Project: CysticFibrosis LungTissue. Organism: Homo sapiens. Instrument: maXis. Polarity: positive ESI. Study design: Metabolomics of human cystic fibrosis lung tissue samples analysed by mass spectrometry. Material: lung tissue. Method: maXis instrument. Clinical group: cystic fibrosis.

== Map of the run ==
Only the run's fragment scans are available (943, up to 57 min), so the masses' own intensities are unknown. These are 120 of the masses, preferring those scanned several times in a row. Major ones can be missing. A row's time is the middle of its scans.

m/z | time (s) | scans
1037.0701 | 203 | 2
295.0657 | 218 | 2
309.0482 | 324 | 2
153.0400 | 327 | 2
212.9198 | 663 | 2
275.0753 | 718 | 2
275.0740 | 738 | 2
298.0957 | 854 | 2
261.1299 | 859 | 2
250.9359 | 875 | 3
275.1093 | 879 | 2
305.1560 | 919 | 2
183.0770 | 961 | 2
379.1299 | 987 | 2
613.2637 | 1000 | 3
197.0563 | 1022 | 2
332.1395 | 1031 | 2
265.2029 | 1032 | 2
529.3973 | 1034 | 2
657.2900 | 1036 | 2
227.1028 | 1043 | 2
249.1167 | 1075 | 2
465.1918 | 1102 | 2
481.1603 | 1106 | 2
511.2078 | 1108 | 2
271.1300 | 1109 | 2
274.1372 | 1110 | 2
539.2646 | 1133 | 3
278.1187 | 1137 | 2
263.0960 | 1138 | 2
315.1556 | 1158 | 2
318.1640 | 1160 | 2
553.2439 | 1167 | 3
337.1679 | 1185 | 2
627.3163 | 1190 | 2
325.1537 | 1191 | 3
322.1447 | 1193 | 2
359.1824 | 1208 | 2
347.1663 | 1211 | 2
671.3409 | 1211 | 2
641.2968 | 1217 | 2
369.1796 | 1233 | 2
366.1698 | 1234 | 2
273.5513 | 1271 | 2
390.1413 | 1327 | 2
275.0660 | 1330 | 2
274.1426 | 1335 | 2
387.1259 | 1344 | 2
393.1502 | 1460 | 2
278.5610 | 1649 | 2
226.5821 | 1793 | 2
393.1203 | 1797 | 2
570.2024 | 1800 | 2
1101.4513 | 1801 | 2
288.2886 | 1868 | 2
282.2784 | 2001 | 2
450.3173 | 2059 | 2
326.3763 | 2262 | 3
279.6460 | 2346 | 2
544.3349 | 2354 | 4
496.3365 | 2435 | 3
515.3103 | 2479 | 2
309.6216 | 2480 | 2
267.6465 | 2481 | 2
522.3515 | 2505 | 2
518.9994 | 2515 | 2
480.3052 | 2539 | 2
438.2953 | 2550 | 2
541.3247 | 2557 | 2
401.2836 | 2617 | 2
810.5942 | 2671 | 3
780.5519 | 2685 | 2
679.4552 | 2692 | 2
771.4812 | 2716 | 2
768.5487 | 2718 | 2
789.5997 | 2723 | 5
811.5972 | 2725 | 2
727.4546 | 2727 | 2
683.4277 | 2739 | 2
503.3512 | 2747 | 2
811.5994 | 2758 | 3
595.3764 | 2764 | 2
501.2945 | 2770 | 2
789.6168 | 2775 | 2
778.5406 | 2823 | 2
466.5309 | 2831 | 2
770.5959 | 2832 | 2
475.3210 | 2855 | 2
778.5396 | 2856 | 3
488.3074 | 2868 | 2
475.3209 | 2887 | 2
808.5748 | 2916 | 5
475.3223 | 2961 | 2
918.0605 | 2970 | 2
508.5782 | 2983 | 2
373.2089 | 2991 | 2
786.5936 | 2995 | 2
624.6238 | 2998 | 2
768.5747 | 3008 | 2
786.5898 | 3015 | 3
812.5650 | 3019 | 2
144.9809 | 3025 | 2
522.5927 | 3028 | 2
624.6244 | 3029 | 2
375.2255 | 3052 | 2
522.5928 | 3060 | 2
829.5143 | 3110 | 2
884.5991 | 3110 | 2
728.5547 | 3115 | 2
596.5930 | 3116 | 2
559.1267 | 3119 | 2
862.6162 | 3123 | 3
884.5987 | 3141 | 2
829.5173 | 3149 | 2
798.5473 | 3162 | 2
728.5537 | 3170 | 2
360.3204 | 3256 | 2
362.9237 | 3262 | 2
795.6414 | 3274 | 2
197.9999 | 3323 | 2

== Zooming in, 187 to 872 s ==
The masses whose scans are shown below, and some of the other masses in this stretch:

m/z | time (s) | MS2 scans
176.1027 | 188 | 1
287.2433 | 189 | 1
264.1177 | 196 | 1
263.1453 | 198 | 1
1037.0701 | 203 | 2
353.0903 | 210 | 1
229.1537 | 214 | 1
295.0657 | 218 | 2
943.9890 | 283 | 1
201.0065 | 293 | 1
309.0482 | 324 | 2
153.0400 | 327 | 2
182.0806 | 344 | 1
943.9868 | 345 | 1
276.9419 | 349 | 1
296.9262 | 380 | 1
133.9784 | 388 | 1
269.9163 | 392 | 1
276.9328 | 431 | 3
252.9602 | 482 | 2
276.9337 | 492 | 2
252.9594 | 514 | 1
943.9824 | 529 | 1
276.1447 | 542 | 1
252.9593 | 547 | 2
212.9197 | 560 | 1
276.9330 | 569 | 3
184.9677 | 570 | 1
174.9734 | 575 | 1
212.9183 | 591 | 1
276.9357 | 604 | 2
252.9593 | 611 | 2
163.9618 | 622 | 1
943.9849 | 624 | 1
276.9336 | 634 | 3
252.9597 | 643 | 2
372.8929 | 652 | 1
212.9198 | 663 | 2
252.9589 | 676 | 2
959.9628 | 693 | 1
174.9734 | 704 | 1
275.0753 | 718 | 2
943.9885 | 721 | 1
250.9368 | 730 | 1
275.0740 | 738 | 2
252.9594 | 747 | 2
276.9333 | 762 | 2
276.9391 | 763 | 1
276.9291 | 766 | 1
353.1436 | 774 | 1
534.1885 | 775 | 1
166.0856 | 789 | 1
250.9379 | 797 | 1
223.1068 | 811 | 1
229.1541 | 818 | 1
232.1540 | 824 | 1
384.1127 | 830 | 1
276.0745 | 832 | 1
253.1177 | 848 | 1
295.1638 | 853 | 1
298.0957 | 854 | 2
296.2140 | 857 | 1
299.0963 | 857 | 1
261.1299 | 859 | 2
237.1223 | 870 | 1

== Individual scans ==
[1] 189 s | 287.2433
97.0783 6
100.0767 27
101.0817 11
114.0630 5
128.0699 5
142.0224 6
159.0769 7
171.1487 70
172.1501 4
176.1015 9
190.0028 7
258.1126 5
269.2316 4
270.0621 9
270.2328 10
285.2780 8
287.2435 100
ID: Tentatively N1,N12-Diacetylspermine, CC(=O)NCCCNCCCCNCCCNC(C)=O (C14H30N4O2, [M+H]+). Estimated probability 0.59.
Peak formulas, by exact mass: 100.0767: C5H10NO+ loss of C9H21N3O; 128.0699: C6H10NO2+ loss of C8H21N3; 171.1487: C9H19N2O+ loss of C5H12N2O; 269.2316: C14H29N4O+ loss of H2O; 287.2435: C14H31N4O2+ precursor

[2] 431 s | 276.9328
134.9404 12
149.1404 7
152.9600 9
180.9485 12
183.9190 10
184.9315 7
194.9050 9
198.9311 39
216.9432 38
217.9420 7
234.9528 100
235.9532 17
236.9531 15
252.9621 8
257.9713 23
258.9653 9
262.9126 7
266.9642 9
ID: Reads as inorganic or metal-containing ion. Estimated probability 0.80.

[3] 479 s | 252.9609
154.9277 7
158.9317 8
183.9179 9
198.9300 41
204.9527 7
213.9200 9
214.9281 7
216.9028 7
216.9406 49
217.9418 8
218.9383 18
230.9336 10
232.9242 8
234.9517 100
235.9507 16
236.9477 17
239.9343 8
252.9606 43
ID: Reads as inorganic or metal-containing ion. A better scan would help confirm this. Estimated probability 0.78.

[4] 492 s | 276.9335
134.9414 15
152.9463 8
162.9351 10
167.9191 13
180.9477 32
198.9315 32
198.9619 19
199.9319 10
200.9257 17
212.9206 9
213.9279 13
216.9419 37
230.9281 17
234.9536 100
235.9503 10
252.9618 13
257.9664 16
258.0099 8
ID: Reads as inorganic or metal-containing ion. Estimated probability 0.80.

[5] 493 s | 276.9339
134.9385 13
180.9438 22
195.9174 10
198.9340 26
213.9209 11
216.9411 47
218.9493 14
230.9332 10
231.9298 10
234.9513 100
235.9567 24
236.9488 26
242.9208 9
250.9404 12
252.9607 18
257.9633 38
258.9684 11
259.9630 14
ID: Reads as inorganic or metal-containing ion. Estimated probability 0.80.

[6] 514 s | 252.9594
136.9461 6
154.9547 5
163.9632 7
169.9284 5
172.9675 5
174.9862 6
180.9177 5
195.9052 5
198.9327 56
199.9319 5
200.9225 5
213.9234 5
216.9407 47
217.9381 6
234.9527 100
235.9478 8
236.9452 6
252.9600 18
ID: Reads as inorganic or metal-containing ion. Estimated probability 0.80.

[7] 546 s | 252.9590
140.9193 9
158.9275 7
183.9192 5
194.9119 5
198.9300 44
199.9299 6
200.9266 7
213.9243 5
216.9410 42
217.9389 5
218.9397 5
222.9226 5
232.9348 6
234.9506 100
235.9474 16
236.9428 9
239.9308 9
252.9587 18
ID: Reads as inorganic or metal-containing ion. Estimated probability 0.80.

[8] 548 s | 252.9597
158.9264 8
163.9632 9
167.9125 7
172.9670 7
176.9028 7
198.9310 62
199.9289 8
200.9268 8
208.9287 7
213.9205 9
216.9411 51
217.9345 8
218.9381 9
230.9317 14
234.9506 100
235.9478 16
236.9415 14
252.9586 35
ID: Reads as inorganic or metal-containing ion. A better scan would help confirm this. Estimated probability 0.78.

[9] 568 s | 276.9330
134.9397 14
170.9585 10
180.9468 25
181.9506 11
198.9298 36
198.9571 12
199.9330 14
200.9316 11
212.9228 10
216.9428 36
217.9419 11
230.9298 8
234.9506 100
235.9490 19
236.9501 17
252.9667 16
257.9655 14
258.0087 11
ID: Reads as inorganic or metal-containing ion. Estimated probability 0.80.

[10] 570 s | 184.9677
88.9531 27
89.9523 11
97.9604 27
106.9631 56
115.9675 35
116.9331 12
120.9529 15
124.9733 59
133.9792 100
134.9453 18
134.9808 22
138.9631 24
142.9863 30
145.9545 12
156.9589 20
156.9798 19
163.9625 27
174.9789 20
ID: Reads as inorganic or metal-containing ion. Estimated probability 0.80.

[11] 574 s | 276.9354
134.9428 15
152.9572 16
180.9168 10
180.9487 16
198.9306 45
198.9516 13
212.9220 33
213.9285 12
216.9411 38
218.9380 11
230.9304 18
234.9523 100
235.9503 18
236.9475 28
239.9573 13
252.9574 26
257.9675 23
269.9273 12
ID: Reads as inorganic or metal-containing ion. A better scan would help confirm this. Estimated probability 0.77.

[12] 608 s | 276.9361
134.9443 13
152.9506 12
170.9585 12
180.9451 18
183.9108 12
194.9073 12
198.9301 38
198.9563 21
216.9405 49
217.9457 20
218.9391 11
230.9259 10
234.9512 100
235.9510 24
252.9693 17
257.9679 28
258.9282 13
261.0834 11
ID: Reads as inorganic or metal-containing ion. Estimated probability 0.80.

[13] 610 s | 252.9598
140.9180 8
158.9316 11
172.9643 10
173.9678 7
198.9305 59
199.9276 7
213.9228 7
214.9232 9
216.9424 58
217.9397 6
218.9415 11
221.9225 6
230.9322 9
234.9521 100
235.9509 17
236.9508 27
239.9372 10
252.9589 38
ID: Reads as inorganic or metal-containing ion. Estimated probability 0.80.

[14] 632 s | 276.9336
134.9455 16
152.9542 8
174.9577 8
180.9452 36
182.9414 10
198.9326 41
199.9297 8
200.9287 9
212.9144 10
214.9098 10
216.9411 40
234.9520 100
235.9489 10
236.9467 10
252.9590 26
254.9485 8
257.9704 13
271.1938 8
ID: Reads as inorganic or metal-containing ion. Estimated probability 0.80.

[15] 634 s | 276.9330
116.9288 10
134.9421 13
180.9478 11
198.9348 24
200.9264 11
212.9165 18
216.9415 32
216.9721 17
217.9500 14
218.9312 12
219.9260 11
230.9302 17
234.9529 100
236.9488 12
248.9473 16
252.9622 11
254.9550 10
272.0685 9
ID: Reads as inorganic or metal-containing ion. A better scan would help confirm this. Estimated probability 0.78.

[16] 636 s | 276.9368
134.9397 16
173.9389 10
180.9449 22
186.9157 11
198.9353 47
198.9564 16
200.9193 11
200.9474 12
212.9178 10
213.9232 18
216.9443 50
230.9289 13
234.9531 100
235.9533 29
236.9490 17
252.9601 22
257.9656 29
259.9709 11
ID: Reads as inorganic or metal-containing ion. A better scan would help confirm this. Estimated probability 0.77.

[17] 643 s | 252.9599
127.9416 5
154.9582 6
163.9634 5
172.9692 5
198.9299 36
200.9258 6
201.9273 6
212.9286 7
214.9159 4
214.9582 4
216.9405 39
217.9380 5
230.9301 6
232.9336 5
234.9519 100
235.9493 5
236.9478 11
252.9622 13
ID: Reads as inorganic or metal-containing ion. Estimated probability 0.80.

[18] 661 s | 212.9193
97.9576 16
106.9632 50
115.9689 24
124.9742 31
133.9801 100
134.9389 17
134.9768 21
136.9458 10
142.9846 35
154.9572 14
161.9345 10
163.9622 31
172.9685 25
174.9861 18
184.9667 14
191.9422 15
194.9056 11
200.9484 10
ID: Reads as inorganic or metal-containing ion. Estimated probability 0.80.

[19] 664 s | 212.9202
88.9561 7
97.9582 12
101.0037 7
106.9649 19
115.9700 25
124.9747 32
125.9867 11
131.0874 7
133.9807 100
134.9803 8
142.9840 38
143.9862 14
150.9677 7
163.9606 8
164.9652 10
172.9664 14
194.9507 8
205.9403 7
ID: Reads as inorganic or metal-containing ion. A better scan would help confirm this. Estimated probability 0.77.

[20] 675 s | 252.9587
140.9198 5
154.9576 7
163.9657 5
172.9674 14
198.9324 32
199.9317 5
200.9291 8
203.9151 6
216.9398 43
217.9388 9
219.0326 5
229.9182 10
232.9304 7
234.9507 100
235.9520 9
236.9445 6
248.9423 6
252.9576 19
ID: Reads as inorganic or metal-containing ion. Estimated probability 0.80.

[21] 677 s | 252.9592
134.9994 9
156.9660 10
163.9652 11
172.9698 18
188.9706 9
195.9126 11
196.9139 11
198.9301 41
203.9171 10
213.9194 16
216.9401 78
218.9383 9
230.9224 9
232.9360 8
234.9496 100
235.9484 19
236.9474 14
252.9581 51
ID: Reads as inorganic or metal-containing ion. A better scan would help confirm this. Estimated probability 0.78.

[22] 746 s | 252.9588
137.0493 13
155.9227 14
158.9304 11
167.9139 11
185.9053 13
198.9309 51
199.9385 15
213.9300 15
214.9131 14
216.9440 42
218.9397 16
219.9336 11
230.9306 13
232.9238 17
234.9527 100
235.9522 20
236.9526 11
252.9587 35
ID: Reads as inorganic or metal-containing ion. A better scan would help confirm this. Estimated probability 0.78.

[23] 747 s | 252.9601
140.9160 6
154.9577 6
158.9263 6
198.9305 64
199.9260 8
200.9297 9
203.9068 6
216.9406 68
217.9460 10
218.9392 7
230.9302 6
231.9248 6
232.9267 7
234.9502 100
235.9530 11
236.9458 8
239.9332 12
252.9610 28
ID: Reads as inorganic or metal-containing ion. Estimated probability 0.80.

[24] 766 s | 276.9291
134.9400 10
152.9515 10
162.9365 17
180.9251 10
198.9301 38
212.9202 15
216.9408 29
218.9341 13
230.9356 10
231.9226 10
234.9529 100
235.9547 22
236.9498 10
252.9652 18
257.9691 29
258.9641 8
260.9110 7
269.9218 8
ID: Reads as inorganic or metal-containing ion. Estimated probability 0.80.

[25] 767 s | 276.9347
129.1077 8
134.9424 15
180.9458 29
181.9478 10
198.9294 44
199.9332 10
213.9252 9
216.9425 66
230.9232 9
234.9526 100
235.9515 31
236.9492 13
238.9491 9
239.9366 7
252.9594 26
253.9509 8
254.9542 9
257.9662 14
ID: Reads as inorganic or metal-containing ion. Estimated probability 0.80.

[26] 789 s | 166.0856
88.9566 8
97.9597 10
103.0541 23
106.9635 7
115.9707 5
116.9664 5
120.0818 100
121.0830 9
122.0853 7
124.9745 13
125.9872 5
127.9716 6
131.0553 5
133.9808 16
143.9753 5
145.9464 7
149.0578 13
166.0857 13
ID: Likely formula C9H11NO2 ([M+H]+, ion C9H12NO2+). Estimated probability 0.85.
Peak formulas, by exact mass: 103.0541: C8H7+ loss of CH5NO2; 120.0818: C8H10N+ loss of CH2O2; 166.0857: C9H12NO2+ precursor

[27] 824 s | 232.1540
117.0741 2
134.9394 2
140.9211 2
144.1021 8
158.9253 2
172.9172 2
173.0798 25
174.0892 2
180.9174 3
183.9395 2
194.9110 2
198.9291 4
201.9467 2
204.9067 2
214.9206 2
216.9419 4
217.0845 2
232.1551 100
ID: Best ion formula, uncertain: C11H22NO4+. Estimated probability 0.53.
Peak formulas, by exact mass: 144.1021: C7H14NO2+ loss of C4H8O2; 173.0798: C8H13O4+ loss of C3H9N; 232.1551: C11H22NO4+ precursor

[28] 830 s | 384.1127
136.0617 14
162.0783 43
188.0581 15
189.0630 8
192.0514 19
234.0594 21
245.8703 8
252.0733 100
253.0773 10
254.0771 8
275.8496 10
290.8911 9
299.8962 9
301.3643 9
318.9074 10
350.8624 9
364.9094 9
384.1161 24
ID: [M+H]+ of C14H17N5O8, probably S-N6-succinyladenosine, O=C(O)CC(Nc1ncnc2c1ncn2C1OC(CO)C(O)C1O)C(=O)O. Estimated probability 0.79.
Peak formulas, by exact mass: 162.0783: C7H8N5+; 188.0581: C8H6N5O+ loss of C6H12O7; 189.0630: C5H9N4O4+ loss of C9H9NO4; 234.0594: C8H12NO7+ loss of C6H6N4O; 252.0733: C9H10N5O4+ from *n1cnc2c(NC(CC(=O)O)C(=O)O)ncnc21; 384.1161: C14H18N5O8+ precursor
Ranked candidates for C14H17N5O8 [M+H]+: S-N6-succinyladenosine, O=C(O)CC(Nc1ncnc2c1ncn2C1OC(CO)C(O)C1O)C(=O)O: 0.79; O=C(O)CN(CC(=O)O)c1ncnc2c1ncn2C1OC(CO)C(O)C1O: 0.03; not listed: 0.18

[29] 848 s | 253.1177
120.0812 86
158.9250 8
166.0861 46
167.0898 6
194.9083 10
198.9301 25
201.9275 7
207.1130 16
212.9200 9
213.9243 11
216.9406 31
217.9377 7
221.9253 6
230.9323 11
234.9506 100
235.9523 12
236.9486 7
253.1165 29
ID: Best ion formula, uncertain: C12H17N2O4+.

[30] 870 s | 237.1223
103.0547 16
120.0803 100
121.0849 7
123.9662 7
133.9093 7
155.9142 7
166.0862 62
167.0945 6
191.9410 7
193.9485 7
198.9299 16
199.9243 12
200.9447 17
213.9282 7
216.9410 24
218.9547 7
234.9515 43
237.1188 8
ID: Likely formula C12H16N2O3 ([M+H]+, ion C12H17N2O3+). Estimated probability 0.75. Class: Carboxylic acids and derivatives.
Peak formulas, by exact mass: 103.0547: C8H7+ loss of C4H10N2O3; 120.0803: C8H10N+ loss of C4H7NO3; 166.0862: C9H12NO2+ loss of C3H5NO
Ranked candidates for C12H16N2O3 [M+H]+: beta-Ala-Phe, NCCC(=O)NC(Cc1ccccc1)C(=O)O: 0.21; Ala-phe, CC(N)C(=O)NC(Cc1ccccc1)C(=O)O: 0.19; not listed: 0.60

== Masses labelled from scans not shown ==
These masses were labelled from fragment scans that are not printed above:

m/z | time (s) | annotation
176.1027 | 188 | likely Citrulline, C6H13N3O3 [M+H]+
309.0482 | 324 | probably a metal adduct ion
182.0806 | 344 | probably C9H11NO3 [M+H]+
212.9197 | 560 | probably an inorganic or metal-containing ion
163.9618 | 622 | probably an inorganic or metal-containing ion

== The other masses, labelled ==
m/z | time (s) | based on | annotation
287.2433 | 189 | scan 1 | tentatively N1,N12-Diacetylspermine, C14H30N4O2 [M+H]+
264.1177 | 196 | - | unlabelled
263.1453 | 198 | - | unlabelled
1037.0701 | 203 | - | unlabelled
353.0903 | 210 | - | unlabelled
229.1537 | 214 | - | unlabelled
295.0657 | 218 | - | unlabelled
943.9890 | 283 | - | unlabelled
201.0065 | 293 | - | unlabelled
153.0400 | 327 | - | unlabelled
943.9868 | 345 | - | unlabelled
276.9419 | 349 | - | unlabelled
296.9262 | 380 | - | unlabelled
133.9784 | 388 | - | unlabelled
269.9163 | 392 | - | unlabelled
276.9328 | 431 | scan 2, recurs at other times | probably an inorganic or metal-containing ion (perhaps background, or a peak's tail)
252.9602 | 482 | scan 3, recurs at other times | probably an inorganic or metal-containing ion (perhaps background, or a peak's tail)
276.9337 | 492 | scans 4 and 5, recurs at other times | probably an inorganic or metal-containing ion (perhaps background, or a peak's tail)
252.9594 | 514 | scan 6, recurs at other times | probably an inorganic or metal-containing ion (perhaps background, or a peak's tail)
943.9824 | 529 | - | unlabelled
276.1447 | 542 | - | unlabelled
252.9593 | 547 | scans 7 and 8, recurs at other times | probably an inorganic or metal-containing ion (perhaps background, or a peak's tail)
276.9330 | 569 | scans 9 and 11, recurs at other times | probably an inorganic or metal-containing ion (perhaps background, or a peak's tail)
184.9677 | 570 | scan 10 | probably an inorganic or metal-containing ion
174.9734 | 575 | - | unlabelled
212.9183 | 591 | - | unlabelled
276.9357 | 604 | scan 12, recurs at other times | probably an inorganic or metal-containing ion (perhaps background, or a peak's tail)
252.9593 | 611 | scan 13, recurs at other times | probably an inorganic or metal-containing ion (perhaps background, or a peak's tail)
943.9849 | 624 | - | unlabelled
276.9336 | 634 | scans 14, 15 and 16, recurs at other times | probably an inorganic or metal-containing ion (perhaps background, or a peak's tail)
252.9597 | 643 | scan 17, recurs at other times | probably an inorganic or metal-containing ion (perhaps background, or a peak's tail)
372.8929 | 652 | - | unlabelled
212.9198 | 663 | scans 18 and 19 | probably an inorganic or metal-containing ion
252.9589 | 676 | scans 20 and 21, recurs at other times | probably an inorganic or metal-containing ion (perhaps background, or a peak's tail)
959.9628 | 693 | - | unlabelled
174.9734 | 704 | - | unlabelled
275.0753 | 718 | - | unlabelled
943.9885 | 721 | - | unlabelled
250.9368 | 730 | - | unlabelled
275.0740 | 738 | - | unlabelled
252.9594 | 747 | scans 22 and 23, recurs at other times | probably an inorganic or metal-containing ion (perhaps background, or a peak's tail)
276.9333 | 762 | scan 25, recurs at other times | probably an inorganic or metal-containing ion (perhaps background, or a peak's tail)
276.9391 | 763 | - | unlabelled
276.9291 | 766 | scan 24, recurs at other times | probably an inorganic or metal-containing ion (perhaps background, or a peak's tail)
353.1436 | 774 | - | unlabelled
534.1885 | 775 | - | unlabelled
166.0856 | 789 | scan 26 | probably C9H11NO2 [M+H]+
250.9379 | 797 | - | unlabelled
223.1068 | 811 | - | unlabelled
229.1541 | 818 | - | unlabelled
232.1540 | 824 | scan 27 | tentatively C11H22NO4+
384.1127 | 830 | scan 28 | likely S-N6-succinyladenosine, C14H17N5O8 [M+H]+
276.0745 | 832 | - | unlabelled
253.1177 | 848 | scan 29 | tentatively C12H17N2O4+
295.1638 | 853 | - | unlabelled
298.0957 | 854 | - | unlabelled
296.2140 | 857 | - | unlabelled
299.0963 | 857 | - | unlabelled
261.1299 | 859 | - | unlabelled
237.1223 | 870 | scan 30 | probably C12H16N2O3 [M+H]+